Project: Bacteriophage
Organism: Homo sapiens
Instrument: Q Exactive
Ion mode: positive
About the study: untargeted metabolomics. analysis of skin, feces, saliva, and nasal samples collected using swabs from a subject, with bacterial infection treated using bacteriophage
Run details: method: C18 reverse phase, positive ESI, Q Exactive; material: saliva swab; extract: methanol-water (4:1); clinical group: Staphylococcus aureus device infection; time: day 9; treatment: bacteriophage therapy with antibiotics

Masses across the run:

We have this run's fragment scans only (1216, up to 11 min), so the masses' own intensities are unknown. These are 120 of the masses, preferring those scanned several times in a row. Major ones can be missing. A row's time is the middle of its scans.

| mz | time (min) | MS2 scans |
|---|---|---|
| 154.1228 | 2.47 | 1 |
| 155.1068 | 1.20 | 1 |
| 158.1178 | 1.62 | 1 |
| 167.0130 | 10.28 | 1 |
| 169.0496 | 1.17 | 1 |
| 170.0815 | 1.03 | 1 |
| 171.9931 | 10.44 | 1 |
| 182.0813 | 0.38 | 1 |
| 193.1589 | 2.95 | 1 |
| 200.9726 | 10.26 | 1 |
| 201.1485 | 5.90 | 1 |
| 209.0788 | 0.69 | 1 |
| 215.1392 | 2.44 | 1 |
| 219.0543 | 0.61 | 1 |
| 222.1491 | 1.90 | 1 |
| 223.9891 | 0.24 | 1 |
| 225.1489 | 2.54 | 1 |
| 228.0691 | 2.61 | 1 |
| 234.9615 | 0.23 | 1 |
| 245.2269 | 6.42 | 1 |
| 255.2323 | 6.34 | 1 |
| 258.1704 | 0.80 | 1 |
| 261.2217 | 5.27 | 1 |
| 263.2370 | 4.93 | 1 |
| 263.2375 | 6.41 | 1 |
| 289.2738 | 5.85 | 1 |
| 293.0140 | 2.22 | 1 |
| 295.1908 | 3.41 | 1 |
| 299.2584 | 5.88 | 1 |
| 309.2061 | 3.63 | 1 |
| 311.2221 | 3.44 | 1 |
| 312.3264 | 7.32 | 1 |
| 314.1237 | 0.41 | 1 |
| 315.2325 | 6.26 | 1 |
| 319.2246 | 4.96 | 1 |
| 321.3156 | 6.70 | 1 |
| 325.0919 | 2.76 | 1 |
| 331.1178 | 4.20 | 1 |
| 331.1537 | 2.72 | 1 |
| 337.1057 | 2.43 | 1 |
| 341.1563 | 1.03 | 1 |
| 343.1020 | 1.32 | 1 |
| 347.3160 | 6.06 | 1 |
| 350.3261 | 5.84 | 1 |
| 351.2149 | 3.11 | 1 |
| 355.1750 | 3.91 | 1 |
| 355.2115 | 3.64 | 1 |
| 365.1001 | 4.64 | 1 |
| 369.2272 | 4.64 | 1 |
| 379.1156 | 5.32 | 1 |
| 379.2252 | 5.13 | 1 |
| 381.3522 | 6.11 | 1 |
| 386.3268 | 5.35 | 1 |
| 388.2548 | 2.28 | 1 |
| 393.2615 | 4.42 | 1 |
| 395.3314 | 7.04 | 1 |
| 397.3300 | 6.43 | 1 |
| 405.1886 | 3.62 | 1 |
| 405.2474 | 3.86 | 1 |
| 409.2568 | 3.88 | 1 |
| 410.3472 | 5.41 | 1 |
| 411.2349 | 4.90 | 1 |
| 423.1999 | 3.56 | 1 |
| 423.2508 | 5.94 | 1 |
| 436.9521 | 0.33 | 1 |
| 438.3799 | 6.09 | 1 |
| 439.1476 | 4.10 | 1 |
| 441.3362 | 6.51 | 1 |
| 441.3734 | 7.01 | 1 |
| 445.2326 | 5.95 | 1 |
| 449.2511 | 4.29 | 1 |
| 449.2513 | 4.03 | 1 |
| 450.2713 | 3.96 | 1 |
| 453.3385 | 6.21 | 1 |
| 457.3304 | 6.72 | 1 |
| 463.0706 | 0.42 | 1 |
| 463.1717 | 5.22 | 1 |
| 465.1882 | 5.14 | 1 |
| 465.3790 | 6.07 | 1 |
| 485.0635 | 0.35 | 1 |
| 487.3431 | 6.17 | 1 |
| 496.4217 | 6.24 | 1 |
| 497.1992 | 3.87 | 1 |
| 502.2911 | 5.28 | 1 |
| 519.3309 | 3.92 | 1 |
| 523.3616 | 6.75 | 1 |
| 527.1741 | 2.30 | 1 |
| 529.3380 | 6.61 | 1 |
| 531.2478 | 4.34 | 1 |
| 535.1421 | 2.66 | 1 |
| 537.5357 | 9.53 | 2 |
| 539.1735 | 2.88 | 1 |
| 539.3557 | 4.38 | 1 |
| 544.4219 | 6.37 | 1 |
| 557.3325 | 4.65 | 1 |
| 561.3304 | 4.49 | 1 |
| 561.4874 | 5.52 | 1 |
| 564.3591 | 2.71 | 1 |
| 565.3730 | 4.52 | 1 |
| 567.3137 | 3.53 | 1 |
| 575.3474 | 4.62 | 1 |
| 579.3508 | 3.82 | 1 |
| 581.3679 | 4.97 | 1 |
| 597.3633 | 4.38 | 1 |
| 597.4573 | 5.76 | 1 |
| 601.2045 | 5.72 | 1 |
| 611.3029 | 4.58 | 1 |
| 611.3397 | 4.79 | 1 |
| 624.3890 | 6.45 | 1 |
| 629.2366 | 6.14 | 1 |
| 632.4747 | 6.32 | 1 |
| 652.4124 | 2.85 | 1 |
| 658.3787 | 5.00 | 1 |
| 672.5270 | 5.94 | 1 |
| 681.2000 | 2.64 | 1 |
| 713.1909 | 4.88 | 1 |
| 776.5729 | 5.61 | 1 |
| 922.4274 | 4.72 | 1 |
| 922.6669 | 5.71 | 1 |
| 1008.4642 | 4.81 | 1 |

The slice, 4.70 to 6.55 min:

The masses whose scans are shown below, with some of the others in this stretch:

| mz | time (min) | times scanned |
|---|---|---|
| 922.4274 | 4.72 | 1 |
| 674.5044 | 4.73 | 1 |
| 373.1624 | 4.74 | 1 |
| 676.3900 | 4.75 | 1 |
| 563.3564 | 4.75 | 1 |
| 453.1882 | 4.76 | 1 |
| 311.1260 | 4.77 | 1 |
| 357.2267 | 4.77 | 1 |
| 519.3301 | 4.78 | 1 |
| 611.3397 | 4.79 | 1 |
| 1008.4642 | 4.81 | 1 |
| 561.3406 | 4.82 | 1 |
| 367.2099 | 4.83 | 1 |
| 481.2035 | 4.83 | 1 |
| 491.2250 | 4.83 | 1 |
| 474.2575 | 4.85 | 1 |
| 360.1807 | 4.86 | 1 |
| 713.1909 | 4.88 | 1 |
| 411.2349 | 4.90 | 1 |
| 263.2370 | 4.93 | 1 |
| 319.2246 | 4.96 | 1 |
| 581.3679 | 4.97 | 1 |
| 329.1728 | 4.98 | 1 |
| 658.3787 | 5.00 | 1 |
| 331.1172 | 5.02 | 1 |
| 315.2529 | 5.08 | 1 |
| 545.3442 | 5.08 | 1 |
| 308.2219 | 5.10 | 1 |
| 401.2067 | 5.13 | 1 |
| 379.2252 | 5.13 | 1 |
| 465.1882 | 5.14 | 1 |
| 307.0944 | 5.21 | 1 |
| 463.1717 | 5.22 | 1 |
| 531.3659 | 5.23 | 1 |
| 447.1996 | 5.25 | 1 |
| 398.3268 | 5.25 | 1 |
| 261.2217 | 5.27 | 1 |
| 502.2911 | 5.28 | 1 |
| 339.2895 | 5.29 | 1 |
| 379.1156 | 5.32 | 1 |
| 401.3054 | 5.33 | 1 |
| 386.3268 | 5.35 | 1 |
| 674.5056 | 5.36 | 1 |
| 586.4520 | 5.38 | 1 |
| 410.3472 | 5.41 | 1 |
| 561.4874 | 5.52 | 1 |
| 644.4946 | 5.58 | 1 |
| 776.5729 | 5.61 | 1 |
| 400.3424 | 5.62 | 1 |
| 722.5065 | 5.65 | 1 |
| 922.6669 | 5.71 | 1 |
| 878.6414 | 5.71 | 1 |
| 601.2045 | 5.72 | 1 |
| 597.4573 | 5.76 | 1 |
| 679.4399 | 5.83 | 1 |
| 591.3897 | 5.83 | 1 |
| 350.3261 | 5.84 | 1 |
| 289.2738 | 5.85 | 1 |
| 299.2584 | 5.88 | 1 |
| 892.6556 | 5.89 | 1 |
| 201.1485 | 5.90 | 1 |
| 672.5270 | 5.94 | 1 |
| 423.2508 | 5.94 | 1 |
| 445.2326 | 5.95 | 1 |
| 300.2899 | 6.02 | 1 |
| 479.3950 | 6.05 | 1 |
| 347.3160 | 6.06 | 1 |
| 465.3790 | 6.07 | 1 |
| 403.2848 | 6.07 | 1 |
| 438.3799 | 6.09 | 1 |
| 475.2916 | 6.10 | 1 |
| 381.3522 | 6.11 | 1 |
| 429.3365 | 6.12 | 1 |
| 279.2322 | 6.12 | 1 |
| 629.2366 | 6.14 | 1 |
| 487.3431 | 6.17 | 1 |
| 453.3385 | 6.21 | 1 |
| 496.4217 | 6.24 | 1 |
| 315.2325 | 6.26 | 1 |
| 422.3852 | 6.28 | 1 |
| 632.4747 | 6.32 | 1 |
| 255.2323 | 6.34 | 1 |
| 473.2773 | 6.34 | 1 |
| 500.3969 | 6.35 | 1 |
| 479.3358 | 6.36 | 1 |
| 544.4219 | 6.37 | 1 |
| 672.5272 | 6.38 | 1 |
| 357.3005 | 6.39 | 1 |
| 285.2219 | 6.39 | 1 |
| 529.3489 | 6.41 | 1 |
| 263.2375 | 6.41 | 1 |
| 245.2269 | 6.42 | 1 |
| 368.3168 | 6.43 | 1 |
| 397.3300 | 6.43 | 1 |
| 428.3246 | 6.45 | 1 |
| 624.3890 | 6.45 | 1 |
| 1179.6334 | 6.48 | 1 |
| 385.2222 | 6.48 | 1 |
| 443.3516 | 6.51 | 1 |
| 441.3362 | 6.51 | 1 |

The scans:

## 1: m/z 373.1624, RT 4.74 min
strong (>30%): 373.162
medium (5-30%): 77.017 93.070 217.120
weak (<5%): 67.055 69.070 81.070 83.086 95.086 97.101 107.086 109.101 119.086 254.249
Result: Ion C19H26NaO6+, likely [M+Na]+ of C19H26O6; structure open. Confidence 0.76.
Assigned peaks: m/z 67.055 C5H7+; m/z 69.070 C5H9+; m/z 81.070 C6H9+; m/z 83.086 C6H11+; m/z 93.070 C7H9+; m/z 95.086 C7H11+; m/z 97.101 C7H13+; m/z 107.086 C8H11+; m/z 109.101 C8H13+; m/z 119.086 C9H11+; m/z 217.120 C12H18NaO2+; m/z 373.162 C19H26NaO6+ (precursor)

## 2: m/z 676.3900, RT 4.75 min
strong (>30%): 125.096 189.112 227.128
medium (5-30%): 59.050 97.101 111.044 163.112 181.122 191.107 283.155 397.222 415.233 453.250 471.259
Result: Ranked ion formulas (unconfirmed): C33H58NO13+ 0.62. Top candidate: [M+NH4]+ of C33H54O13. If C33H58NO13+: peaks explained: 471.259 C24H39O9+, 453.250 C24H37O8+, 415.233 C21H35O8+, 397.222 C21H33O7+, 283.155 C15H23O5+, 227.128 C12H19O4+, 191.107 C12H15O2+, 189.112 C9H17O4+, 181.122 C11H17O2+, 163.112 C11H15O+, 125.096 C8H13O+, 111.044 C6H7O2+, 97.101 C7H13+, 59.050 C3H7O+. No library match.

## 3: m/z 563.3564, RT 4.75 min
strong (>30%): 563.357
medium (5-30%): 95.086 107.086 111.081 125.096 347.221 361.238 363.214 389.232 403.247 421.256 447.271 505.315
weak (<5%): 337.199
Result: Ion C30H52NaO8+, likely [M+Na]+ of C30H52O8; structure open. A better scan would help confirm this. Confidence 0.77.
Assigned peaks: m/z 95.086 C7H11+; m/z 107.086 C8H11+; m/z 111.081 C7H11O+; m/z 125.096 C8H13O+; m/z 337.199 C17H30NaO5+; m/z 347.221 C19H32NaO4+; m/z 361.238 C22H33O4+; m/z 363.214 C19H32NaO5+; m/z 389.232 C21H34NaO5+; m/z 403.247 C22H36NaO5+; m/z 421.256 C22H38NaO6+; m/z 447.271 C24H40NaO6+; m/z 563.357 C30H52NaO8+ (precursor)
Chance of each structure for C30H52O8 [M+Na]+: CC(C)(O)C=CCC(C)(O)C1CCC(C)(C2CCC(C3(C)CCC(C(C)(O)CC=CC(C)(C)OO)O3)O2)O1 0.17; none of these 0.83

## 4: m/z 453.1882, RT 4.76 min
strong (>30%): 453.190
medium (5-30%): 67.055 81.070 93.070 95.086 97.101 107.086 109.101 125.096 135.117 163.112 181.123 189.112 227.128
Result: Ion C24H30NaO7+, likely [M+Na]+ of C24H30O7; structure open. Another ion of the same compound would help confirm this. Confidence 0.83.
Assigned peaks: m/z 67.055 C5H7+; m/z 81.070 C6H9+; m/z 93.070 C7H9+; m/z 95.086 C7H11+; m/z 97.101 C7H13+; m/z 107.086 C8H11+; m/z 109.101 C8H13+; m/z 125.096 C8H13O+; m/z 135.117 C10H15+; m/z 163.112 C11H15O+; m/z 181.123 C11H17O2+; m/z 189.112 C9H17O4+; m/z 227.128 C12H19O4+; m/z 453.190 C24H30NaO7+ (precursor)

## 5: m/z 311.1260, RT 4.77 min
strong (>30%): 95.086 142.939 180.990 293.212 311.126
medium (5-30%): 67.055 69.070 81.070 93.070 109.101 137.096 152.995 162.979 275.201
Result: Small ions: 137.096 C9H13O+, 109.101 C8H13+, 95.086 C7H11+, 93.070 C7H9+, 81.070 C6H9+, 69.070 C5H9+, 67.055 C5H7+. Formula: undetermined. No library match.

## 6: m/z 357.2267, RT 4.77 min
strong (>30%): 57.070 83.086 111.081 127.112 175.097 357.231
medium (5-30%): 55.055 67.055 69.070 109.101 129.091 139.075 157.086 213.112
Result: Ranked ion formulas (unconfirmed): C19H33O6+ 0.70. Top candidate: [M+H]+ of C19H32O6. If C19H33O6+: assigned ions: 213.112 C11H17O4+, 175.097 C8H15O4+, 157.086 C8H13O3+, 139.075 C8H11O2+, 129.091 C7H13O2+, 127.112 C8H15O+, 111.081 C7H11O+, 109.101 C8H13+, 83.086 C6H11+, 69.070 C5H9+, 67.055 C5H7+, 57.070 C4H9+, 55.055 C4H7+. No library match.

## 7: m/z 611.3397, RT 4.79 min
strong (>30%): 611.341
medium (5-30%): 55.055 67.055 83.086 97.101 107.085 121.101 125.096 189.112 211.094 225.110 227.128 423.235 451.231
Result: Small ions: 125.096 C8H13O+, 121.101 C9H13+, 107.085 C8H11+, 97.101 C7H13+, 83.086 C6H11+, 67.055 C5H7+, 55.055 C4H7+. Formula: undetermined. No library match.

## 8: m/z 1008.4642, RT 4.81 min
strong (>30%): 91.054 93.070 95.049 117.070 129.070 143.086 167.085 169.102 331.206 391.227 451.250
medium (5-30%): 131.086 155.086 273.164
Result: Small ions: 169.102 C13H13+, 155.086 C12H11+, 143.086 C11H11+, 131.086 C10H11+, 129.070 C10H9+, 117.070 C9H9+, 95.049 C6H7O+, 93.070 C7H9+, 91.054 C7H7+. Commonly read as 91.054 (benzyl or tropylium), though other structures fit. Formula: undetermined. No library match.

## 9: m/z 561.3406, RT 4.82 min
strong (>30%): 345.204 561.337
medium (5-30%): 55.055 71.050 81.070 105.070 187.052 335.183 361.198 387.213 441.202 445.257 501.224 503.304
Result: Small ions: 105.070 C8H9+, 81.070 C6H9+, 71.050 C4H7O+, 55.055 C4H7+. Formula: undetermined. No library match.

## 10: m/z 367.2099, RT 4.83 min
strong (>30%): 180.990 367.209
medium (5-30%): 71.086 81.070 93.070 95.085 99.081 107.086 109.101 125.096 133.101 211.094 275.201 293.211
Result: Ion C18H32NaO6+, likely [M+Na]+ of C18H32O6; structure open. Confidence 0.74.
Assigned peaks: m/z 71.086 C5H11+; m/z 81.070 C6H9+; m/z 93.070 C7H9+; m/z 95.085 C7H11+; m/z 99.081 C6H11O+; m/z 107.086 C8H11+; m/z 109.101 C8H13+; m/z 125.096 C8H13O+; m/z 133.101 C10H13+; m/z 211.094 C9H16NaO4+; m/z 275.201 C18H27O2+; m/z 293.211 C18H29O3+; m/z 367.209 C18H32NaO6+ (precursor)
Chance of each structure for C18H32O6 [M+Na]+: 9-(octanoyloxymethoxy)-9-oxononanoic acid, CCCCCCCC(=O)OCOC(=O)CCCCCCCC(=O)O 0.11; none of these 0.89

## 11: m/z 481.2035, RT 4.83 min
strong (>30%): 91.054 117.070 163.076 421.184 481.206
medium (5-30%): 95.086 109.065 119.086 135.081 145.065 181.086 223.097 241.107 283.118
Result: Small ions: 135.081 C9H11O+, 119.086 C9H11+, 117.070 C9H9+, 109.065 C7H9O+, 95.086 C7H11+, 91.054 C7H7+. Commonly read as 91.054 (benzyl or tropylium), though other structures fit. Formula: undetermined. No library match.

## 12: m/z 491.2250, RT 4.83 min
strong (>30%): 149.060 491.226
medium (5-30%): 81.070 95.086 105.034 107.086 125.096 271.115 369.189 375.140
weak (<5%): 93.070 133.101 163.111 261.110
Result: Ion C24H36NaO9+, likely [M+Na]+ of C24H36O9; structure open. Confidence 0.90.
Assigned peaks: m/z 81.070 C6H9+; m/z 93.070 C7H9+; m/z 95.086 C7H11+; m/z 105.034 C7H5O+; m/z 107.086 C8H11+; m/z 125.096 C8H13O+; m/z 133.101 C10H13+; m/z 149.060 C9H9O2+; m/z 163.111 C11H15O+; m/z 261.110 C13H18NaO4+; m/z 271.115 C11H20NaO6+; m/z 369.189 C17H30NaO7+; m/z 491.226 C24H36NaO9+ (precursor)

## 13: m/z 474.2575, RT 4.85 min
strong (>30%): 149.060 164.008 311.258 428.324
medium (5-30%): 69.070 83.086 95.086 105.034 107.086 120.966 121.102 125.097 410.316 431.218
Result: Ion formula probably C21H42NNaO7P+. A better scan would help confirm this. Confidence 0.62.
Assigned peaks: m/z 69.070 C5H9+; m/z 83.086 C6H11+; m/z 95.086 C7H11+; m/z 105.034 C7H5O+; m/z 107.086 C8H11+; m/z 121.102 C9H13+; m/z 125.097 C8H13O+; m/z 149.060 C9H9O2+; m/z 164.008 C2H8NNaO4P+; m/z 311.258 C19H35O3+; m/z 431.218 C19H37NaO7P+ loss of C2H5N

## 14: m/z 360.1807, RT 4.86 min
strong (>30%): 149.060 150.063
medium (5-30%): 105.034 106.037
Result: Ion formula probably C20H26NO5+. Confidence 0.53.
Assigned peaks: m/z 105.034 C7H5O+; m/z 149.060 C9H9O2+

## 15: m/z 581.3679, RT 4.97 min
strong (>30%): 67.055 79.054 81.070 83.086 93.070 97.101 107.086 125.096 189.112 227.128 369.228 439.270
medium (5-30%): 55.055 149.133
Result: Composition C32H53O9+; not identified further. Confidence 0.99.
Assigned peaks: m/z 55.055 C4H7+; m/z 67.055 C5H7+; m/z 79.054 C6H7+; m/z 81.070 C6H9+; m/z 83.086 C6H11+; m/z 93.070 C7H9+; m/z 97.101 C7H13+; m/z 107.086 C8H11+; m/z 125.096 C8H13O+; m/z 149.133 C11H17+; m/z 189.112 C9H17O4+; m/z 227.128 C12H19O4+; m/z 369.228 C20H33O6+; m/z 439.270 C24H39O7+

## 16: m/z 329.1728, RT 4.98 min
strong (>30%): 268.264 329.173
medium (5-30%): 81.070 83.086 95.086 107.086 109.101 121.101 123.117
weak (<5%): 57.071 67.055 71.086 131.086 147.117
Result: Ion formula probably C18H26NaO4+. Confidence 0.53.
Assigned peaks: m/z 57.071 C4H9+; m/z 67.055 C5H7+; m/z 71.086 C5H11+; m/z 81.070 C6H9+; m/z 83.086 C6H11+; m/z 95.086 C7H11+; m/z 107.086 C8H11+; m/z 109.101 C8H13+; m/z 121.101 C9H13+; m/z 123.117 C9H15+; m/z 131.086 C10H11+; m/z 147.117 C11H15+; m/z 329.173 C18H26NaO4+ (precursor)

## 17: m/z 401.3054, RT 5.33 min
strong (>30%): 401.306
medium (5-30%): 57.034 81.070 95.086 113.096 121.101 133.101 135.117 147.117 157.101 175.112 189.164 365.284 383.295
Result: Level 3: related to the [M+H-H2O]+ ion of Deoxycholic acid, CC(CCC(=O)O)C1CCC2C3CCC4CC(O)CCC4(C)C3CC(O)C12C, with +C2H2 (+26.0157 Da). Ion formula C26H41O3+. The link is tentative.
Assigned peaks: m/z 81.070 C6H9+; m/z 95.086 C7H11+; m/z 121.101 C9H13+; m/z 133.101 C10H13+; m/z 135.117 C10H15+; m/z 147.117 C11H15+; m/z 157.101 C12H13+; m/z 189.164 C14H21+; m/z 365.284 C26H37O+ loss of 2 H2O; m/z 383.295 C26H39O2+ loss of H2O; m/z 401.306 C26H41O3+ (precursor)

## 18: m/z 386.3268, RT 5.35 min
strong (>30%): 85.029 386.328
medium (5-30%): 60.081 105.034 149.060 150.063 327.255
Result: Lipid: CAR 15:0 (C22H43NO4, [M+H]+).
Assigned peaks: m/z 60.081 C3H10N+; m/z 85.029 C4H5O2+; m/z 105.034 C7H5O+; m/z 149.060 C9H9O2+; m/z 327.255 C19H35O4+ loss of C3H9N; m/z 386.328 C22H44NO4+ (precursor)

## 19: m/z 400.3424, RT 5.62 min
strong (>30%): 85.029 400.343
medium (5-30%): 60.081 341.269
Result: Composition C23H46NO4+; not identified further. Confidence 1.00.
Assigned peaks: m/z 60.081 C3H10N+; m/z 85.029 C4H5O2+; m/z 341.269 C20H37O4+ loss of C3H9N; m/z 400.343 C23H46NO4+ (precursor)

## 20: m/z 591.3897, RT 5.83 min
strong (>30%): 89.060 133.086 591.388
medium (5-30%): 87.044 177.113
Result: Ion C34H55O8+; neutral C34H54O8, RDBE 8; structure open.
Assigned peaks: m/z 87.044 C4H7O2+; m/z 591.388 C34H55O8+ (precursor)

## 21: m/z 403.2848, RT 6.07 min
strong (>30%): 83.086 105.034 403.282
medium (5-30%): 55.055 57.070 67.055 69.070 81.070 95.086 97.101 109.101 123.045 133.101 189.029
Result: Composition C25H39O4+; not identified further. Confidence 0.97.
Assigned peaks: m/z 55.055 C4H7+; m/z 57.070 C4H9+; m/z 67.055 C5H7+; m/z 69.070 C5H9+; m/z 81.070 C6H9+; m/z 83.086 C6H11+; m/z 95.086 C7H11+; m/z 97.101 C7H13+; m/z 105.034 C7H5O+; m/z 109.101 C8H13+; m/z 123.045 C7H7O2+; m/z 133.101 C10H13+; m/z 403.282 C25H39O4+ (precursor)

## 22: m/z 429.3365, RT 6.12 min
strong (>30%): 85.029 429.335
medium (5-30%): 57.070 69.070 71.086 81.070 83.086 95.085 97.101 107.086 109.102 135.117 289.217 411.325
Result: Composition C28H45O3+; not identified further. Confidence 1.00.
Assigned peaks: m/z 57.070 C4H9+; m/z 69.070 C5H9+; m/z 71.086 C5H11+; m/z 81.070 C6H9+; m/z 83.086 C6H11+; m/z 85.029 C4H5O2+; m/z 95.085 C7H11+; m/z 97.101 C7H13+; m/z 107.086 C8H11+; m/z 109.102 C8H13+; m/z 135.117 C10H15+; m/z 289.217 C19H29O2+; m/z 411.325 C28H43O2+ loss of H2O; m/z 429.335 C28H45O3+ (precursor)

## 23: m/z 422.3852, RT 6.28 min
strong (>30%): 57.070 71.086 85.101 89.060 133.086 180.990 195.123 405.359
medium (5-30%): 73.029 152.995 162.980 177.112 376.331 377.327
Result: Ion C23H52NO5+, likely [M+NH4]+ of C23H48O5; structure open. Confidence 0.94.
Assigned peaks: m/z 57.070 C4H9+; m/z 71.086 C5H11+; m/z 73.029 C3H5O2+; m/z 85.101 C6H13+; m/z 195.123 C8H19O5+; m/z 377.327 C21H45O5+ loss of C2H7N; m/z 405.359 C23H49O5+ loss of NH3
Chance of each structure for C23H48O5 [M+NH4]+: 2-[2-[2-(2-pentadecoxyethoxy)ethoxy]ethoxy]ethanol, CCCCCCCCCCCCCCCOCCOCCOCCOCCO 0.62; none of these 0.38

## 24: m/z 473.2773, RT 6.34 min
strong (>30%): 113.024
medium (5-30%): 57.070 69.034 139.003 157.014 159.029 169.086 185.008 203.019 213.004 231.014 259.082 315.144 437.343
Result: Ion C24H41O9+, likely [M+H]+ of C24H40O9; structure open. Confidence 0.82. Likely class: Carboxylic acids and derivatives.
Assigned peaks: m/z 57.070 C4H9+; m/z 69.034 C4H5O+; m/z 113.024 C5H5O3+; m/z 157.014 C6H5O5+; m/z 159.029 C6H7O5+; m/z 169.086 C9H13O3+; m/z 185.008 C7H5O6+; m/z 203.019 C7H7O7+; m/z 213.004 C8H5O7+; m/z 231.014 C8H7O8+; m/z 259.082 C11H15O7+; m/z 315.144 C15H23O7+
Chance of each structure for C24H40O9 [M+H]+: tetrabutyl oxolane-2,3,4,5-tetracarboxylate, CCCCOC(=O)C1OC(C(=O)OCCCC)C(C(=O)OCCCC)C1C(=O)OCCCC 0.15; tetrakis(2-methylpropyl) oxolane-2,3,4,5-tetracarboxylate, CC(C)COC(=O)C1OC(C(=O)OCC(C)C)C(C(=O)OCC(C)C)C1C(=O)OCC(C)C 0.13; none of these 0.72

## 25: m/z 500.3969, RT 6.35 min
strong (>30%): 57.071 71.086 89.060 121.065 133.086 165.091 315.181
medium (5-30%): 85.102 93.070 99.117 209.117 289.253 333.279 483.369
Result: Tentatively CCCCCCCCCCCCc1ccc(OCCOCCOCCOCCOCCO)cc1 or a related isomer (C28H50O6, [M+NH4]+). Confidence 0.51. Likely class: Benzene and substituted derivatives.
Assigned peaks: m/z 57.071 C4H9+; m/z 71.086 C5H11+; m/z 85.102 C6H13+; m/z 93.070 C7H9+; m/z 99.117 C7H15+; m/z 121.065 C8H9O+; m/z 165.091 C10H13O2+; m/z 209.117 C12H17O3+; m/z 315.181 C16H27O6+; m/z 483.369 C28H51O6+ loss of NH3
Chance of each structure for C28H50O6 [M+NH4]+: CCCCCCCCCCCCc1ccc(OCCOCCOCCOCCOCCO)cc1 0.17; CCCCCCCCCC(C)(C)c1ccc(OCCOCCOCCOCCOCCO)cc1 (in silico) 0.05; none of these 0.78

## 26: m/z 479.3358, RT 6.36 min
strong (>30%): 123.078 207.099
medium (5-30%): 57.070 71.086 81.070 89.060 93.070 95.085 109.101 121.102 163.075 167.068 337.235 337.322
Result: Small ions: 121.102 C9H13+, 109.101 C8H13+, 95.085 C7H11+, 93.070 C7H9+, 89.060 C4H9O2+, 81.070 C6H9+, 71.086 C5H11+, 57.070 C4H9+. Commonly read as 89.060 (polyethylene glycol unit), though other structures fit. Formula: undetermined. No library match.

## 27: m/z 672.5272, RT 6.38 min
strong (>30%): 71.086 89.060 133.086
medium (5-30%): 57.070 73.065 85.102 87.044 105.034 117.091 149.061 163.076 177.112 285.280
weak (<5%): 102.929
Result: Tentatively CCCCCCCCCCCCCCOCCOCCOCCOCCOCCOCCOCCOCCOCCOCCO or a related isomer (C34H70O11, [M+NH4]+). Confidence 0.58.
Assigned peaks: m/z 57.070 C4H9+; m/z 71.086 C5H11+; m/z 73.065 C4H9O+; m/z 85.102 C6H13+; m/z 87.044 C4H7O2+; m/z 89.060 C4H9O2+; m/z 105.034 C7H5O+; m/z 117.091 C6H13O2+; m/z 133.086 C6H13O3+; m/z 149.061 C9H9O2+; m/z 163.076 C10H11O2+; m/z 177.112 C8H17O4+; m/z 285.280 C18H37O2+

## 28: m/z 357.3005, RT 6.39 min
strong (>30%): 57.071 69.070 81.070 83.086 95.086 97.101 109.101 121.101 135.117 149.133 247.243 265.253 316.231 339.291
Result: A weak lead: MG 18:1, C21H40O4, [M+H]+. Confidence 0.50.
Assigned peaks: m/z 57.071 C4H9+; m/z 69.070 C5H9+; m/z 81.070 C6H9+; m/z 83.086 C6H11+; m/z 95.086 C7H11+; m/z 97.101 C7H13+; m/z 109.101 C8H13+; m/z 121.101 C9H13+; m/z 135.117 C10H15+; m/z 149.133 C11H17+; m/z 247.243 C18H31+; m/z 265.253 C18H33O+ loss of C3H8O3; m/z 339.291 C21H39O3+ loss of H2O

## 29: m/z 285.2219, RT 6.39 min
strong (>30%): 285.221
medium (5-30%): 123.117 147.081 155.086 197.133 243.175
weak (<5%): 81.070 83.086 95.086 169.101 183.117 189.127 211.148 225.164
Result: Ion C20H29O+, likely [M+H]+ of C20H28O; structure open. Confidence 0.81.
Assigned peaks: m/z 81.070 C6H9+; m/z 83.086 C6H11+; m/z 95.086 C7H11+; m/z 123.117 C9H15+; m/z 147.081 C10H11O+; m/z 155.086 C12H11+; m/z 169.101 C13H13+; m/z 183.117 C14H15+; m/z 189.127 C13H17O+ loss of C7H12; m/z 197.133 C15H17+ loss of C5H12O; m/z 211.148 C16H19+ loss of C4H10O; m/z 225.164 C17H21+ loss of C3H8O; m/z 243.175 C17H23O+ loss of C3H6; m/z 285.221 C20H29O+ (precursor)
Chance of each structure for C20H28O [M+H]+: 7-Dehydroabietanone, CC(C)c1ccc2c(c1)C(=O)CC1C(C)(C)CCCC21C 0.49; none of these 0.51

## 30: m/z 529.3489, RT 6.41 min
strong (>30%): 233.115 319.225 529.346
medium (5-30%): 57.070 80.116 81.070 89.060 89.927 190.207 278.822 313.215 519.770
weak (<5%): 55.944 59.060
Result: Small ions: 89.060 C4H9O2+, 81.070 C6H9+, 57.070 C4H9+. Formula: undetermined. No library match.

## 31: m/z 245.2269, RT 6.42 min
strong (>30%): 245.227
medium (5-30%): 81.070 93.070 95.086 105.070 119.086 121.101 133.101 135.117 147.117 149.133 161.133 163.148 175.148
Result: Composition C18H29+; not identified further. Possibly formed in the source. Confidence 1.00.
Assigned peaks: m/z 81.070 C6H9+; m/z 93.070 C7H9+; m/z 95.086 C7H11+; m/z 105.070 C8H9+; m/z 119.086 C9H11+; m/z 121.101 C9H13+; m/z 133.101 C10H13+; m/z 135.117 C10H15+; m/z 147.117 C11H15+ loss of C7H14; m/z 149.133 C11H17+ loss of C7H12; m/z 161.133 C12H17+ loss of C6H12; m/z 163.148 C12H19+ loss of C6H10; m/z 175.148 C13H19+ loss of C5H10; m/z 245.227 C18H29+ (precursor)

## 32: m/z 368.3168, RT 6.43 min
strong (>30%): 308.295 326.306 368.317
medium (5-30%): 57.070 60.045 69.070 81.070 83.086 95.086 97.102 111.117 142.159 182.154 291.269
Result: Composition C22H42NO3+; not identified further. Confidence 0.98.
Assigned peaks: m/z 57.070 C4H9+; m/z 60.045 C2H6NO+; m/z 69.070 C5H9+; m/z 81.070 C6H9+; m/z 83.086 C6H11+; m/z 95.086 C7H11+; m/z 97.102 C7H13+; m/z 111.117 C8H15+; m/z 142.159 C9H20N+; m/z 182.154 C11H20NO+; m/z 291.269 C20H35O+ loss of C2H7NO2; m/z 308.295 C20H38NO+ loss of C2H4O2; m/z 326.306 C20H40NO2+ loss of C2H2O; m/z 368.317 C22H42NO3+ (precursor)

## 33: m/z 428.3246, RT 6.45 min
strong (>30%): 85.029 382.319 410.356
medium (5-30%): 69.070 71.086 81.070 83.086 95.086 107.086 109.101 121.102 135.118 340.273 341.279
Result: Ion formula probably C28H43O3+. What was isolated is the M+1 isotope of that ion. Confidence 0.61.

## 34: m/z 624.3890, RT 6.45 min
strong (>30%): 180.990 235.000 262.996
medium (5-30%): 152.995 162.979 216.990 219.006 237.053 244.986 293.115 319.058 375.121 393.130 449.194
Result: Ion formula probably C30H59NO10P+. Confidence 0.67.
Assigned peaks: m/z 152.995 C3H6O5P+; m/z 162.979 C4H4O5P+; m/z 180.990 C4H6O6P+; m/z 216.990 C7H6O6P+; m/z 219.006 C7H8O6P+; m/z 235.000 C7H8O7P+; m/z 237.053 C8H14O6P+; m/z 244.986 C8H6O7P+; m/z 262.996 C8H8O8P+; m/z 293.115 C12H22O6P+; m/z 319.058 C12H16O8P+

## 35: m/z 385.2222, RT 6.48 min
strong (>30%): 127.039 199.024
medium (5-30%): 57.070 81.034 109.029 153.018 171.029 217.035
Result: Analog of Dodecyl gallate (CCCCCCCCCCCCOC(=O)c1cc(O)c(O)c(O)c1); mass difference +46.0055, +CH2O2. Ion C20H33O7+, neutral C20H32O7. The link is tentative.
Assigned peaks: m/z 57.070 C4H9+; m/z 81.034 C5H5O+; m/z 109.029 C6H5O2+; m/z 127.039 C6H7O3+; m/z 153.018 C7H5O4+; m/z 171.029 C7H7O5+; m/z 199.024 C8H7O6+; m/z 217.035 C8H9O7+

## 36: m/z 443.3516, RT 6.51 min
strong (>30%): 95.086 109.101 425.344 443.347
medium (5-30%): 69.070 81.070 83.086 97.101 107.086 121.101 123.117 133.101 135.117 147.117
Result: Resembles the [M+H-H2O]+ spectrum of 7alpha-Hydroxycholesterol (CC(C)CCCC(C)C1CCC2C3C(O)C=C4CC(O)CCC4(C)C3CCC12C, m/z 385.3465); the precursor differs by +C2H2O2. Ion formula C29H47O3+. The formula is firmer than the structure.
Assigned peaks: m/z 69.070 C5H9+; m/z 81.070 C6H9+; m/z 83.086 C6H11+; m/z 95.086 C7H11+; m/z 97.101 C7H13+; m/z 107.086 C8H11+; m/z 109.101 C8H13+; m/z 121.101 C9H13+; m/z 123.117 C9H15+; m/z 133.101 C10H13+; m/z 135.117 C10H15+; m/z 147.117 C11H15+; m/z 425.344 C29H45O2+ loss of H2O

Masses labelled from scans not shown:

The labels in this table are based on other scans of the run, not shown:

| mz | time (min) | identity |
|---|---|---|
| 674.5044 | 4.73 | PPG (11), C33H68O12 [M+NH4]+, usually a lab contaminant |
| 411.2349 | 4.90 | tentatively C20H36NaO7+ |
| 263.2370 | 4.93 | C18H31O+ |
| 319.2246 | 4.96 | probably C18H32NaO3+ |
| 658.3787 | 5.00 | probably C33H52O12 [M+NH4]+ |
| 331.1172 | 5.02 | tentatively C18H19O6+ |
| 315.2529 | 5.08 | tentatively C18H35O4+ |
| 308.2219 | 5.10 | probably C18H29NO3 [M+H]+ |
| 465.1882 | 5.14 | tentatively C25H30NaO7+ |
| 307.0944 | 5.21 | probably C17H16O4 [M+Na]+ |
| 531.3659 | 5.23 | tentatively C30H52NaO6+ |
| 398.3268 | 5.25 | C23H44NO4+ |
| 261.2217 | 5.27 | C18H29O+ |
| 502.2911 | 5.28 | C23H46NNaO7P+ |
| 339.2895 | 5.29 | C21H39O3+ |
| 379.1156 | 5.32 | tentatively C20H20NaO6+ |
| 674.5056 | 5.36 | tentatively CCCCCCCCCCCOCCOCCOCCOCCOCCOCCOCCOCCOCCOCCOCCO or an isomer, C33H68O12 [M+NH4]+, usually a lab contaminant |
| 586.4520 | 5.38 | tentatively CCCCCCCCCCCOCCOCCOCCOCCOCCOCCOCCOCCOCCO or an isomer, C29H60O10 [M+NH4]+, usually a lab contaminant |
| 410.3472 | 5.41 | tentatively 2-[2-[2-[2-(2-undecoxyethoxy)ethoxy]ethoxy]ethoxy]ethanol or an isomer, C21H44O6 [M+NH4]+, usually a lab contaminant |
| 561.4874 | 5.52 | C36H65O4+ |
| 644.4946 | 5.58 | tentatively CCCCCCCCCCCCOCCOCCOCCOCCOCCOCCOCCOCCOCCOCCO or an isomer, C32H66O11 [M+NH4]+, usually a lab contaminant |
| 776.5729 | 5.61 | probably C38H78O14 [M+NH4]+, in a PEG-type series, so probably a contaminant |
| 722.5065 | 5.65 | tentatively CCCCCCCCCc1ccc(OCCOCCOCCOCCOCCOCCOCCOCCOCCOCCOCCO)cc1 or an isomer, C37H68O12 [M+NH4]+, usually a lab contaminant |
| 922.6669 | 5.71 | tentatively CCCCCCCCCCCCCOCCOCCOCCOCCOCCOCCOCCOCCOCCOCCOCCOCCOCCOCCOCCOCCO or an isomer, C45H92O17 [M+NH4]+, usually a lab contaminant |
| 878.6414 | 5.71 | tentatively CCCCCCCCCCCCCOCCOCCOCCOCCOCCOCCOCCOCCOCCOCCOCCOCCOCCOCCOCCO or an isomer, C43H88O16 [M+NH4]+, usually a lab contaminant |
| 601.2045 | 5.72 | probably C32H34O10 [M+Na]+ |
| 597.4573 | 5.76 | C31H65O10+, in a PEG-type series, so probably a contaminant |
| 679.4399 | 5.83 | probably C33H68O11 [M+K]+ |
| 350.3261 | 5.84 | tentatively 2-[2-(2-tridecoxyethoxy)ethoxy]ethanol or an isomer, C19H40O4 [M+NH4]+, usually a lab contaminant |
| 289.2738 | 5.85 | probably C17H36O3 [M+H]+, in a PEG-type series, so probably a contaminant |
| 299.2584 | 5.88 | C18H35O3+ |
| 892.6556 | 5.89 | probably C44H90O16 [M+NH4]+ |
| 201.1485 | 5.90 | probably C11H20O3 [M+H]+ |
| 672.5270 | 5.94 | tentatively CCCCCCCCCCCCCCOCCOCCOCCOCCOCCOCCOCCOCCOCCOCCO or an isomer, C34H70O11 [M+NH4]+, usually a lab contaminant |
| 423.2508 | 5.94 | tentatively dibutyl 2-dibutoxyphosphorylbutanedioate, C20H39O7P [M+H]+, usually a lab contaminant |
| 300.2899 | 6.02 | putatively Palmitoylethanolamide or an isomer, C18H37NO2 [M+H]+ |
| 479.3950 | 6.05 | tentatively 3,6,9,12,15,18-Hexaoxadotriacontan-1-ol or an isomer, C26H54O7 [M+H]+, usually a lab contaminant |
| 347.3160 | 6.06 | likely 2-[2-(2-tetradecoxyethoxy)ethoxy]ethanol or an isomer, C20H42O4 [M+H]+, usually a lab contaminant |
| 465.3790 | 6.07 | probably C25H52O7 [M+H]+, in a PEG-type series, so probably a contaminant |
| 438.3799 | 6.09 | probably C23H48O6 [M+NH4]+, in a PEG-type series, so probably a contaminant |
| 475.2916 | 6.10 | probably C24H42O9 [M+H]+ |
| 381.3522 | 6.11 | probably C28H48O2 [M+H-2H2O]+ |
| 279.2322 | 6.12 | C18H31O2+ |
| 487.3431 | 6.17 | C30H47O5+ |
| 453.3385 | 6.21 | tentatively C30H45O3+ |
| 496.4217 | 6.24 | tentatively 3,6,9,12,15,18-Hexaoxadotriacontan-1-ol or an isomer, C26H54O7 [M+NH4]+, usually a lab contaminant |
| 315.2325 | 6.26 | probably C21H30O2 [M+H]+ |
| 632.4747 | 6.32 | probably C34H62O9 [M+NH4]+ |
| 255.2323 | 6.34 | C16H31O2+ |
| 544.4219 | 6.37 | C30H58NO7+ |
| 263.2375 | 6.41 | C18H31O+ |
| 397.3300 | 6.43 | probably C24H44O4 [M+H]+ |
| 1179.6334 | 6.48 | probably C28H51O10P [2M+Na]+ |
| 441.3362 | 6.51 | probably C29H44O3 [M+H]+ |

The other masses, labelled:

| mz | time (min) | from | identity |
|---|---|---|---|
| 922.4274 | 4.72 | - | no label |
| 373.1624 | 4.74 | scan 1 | probably C19H26O6 [M+Na]+ |
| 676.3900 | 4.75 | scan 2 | no label |
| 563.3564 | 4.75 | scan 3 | probably C30H52O8 [M+Na]+ |
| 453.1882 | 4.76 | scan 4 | probably C24H30O7 [M+Na]+ |
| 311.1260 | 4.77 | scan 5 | no label |
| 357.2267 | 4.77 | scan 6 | no label |
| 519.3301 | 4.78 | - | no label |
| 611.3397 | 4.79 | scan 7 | no label |
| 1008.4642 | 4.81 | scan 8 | no label |
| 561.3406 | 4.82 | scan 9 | no label |
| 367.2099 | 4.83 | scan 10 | probably C18H32O6 [M+Na]+ |
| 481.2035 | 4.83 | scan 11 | no label |
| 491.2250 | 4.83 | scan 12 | probably C24H36O9 [M+Na]+ |
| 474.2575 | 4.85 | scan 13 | tentatively C21H42NNaO7P+ |
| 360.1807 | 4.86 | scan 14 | tentatively C20H26NO5+ |
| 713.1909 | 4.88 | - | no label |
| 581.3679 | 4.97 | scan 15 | C32H53O9+ |
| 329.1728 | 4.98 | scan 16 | tentatively C18H26NaO4+ |
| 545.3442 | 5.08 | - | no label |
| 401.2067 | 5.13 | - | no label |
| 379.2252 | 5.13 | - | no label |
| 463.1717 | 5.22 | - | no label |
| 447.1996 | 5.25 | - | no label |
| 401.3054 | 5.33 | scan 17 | C26H41O3+ |
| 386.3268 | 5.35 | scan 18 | CAR 15:0, C22H43NO4 [M+H]+ |
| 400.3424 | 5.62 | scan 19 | C23H46NO4+ |
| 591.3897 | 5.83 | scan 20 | C34H55O8+ |
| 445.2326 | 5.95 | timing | probably [M+Na]+ of the molecule that gives 423.2508 (tentatively dibutyl 2-dibutoxyphosphorylbutanedioate), usually a lab contaminant |
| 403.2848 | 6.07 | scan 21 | C25H39O4+ |
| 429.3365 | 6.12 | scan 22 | C28H45O3+ |
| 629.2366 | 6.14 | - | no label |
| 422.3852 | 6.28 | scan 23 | probably C23H48O5 [M+NH4]+, in a PEG-type series, so probably a contaminant |
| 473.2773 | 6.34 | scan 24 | probably C24H40O9 [M+H]+ |
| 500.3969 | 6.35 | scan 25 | tentatively CCCCCCCCCCCCc1ccc(OCCOCCOCCOCCOCCO)cc1 or an isomer, C28H50O6 [M+NH4]+, usually a lab contaminant |
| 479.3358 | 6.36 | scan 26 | no label |
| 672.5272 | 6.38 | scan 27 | tentatively CCCCCCCCCCCCCCOCCOCCOCCOCCOCCOCCOCCOCCOCCOCCO or an isomer, C34H70O11 [M+NH4]+, usually a lab contaminant |
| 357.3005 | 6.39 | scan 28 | tentatively MG 18:1, C21H40O4 [M+H]+ |
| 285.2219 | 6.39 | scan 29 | probably C20H28O [M+H]+ |
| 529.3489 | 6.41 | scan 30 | no label |
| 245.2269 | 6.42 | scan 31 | C18H29+ |
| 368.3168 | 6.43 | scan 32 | C22H42NO3+ |
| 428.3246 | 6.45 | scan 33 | perhaps an isotope peak of C28H43O3+ |
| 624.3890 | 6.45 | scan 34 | tentatively C30H59NO10P+ |
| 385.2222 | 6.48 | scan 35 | C20H33O7+ |
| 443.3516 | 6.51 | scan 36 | C29H47O3+ |

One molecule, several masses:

- At 5.94 min, 2 masses probably come from one molecule, tentatively dibutyl 2-dibutoxyphosphorylbutanedioate (C20H39O7P), usually a lab contaminant: 423.2508 [M+H]+ and 445.2326 [M+Na]+.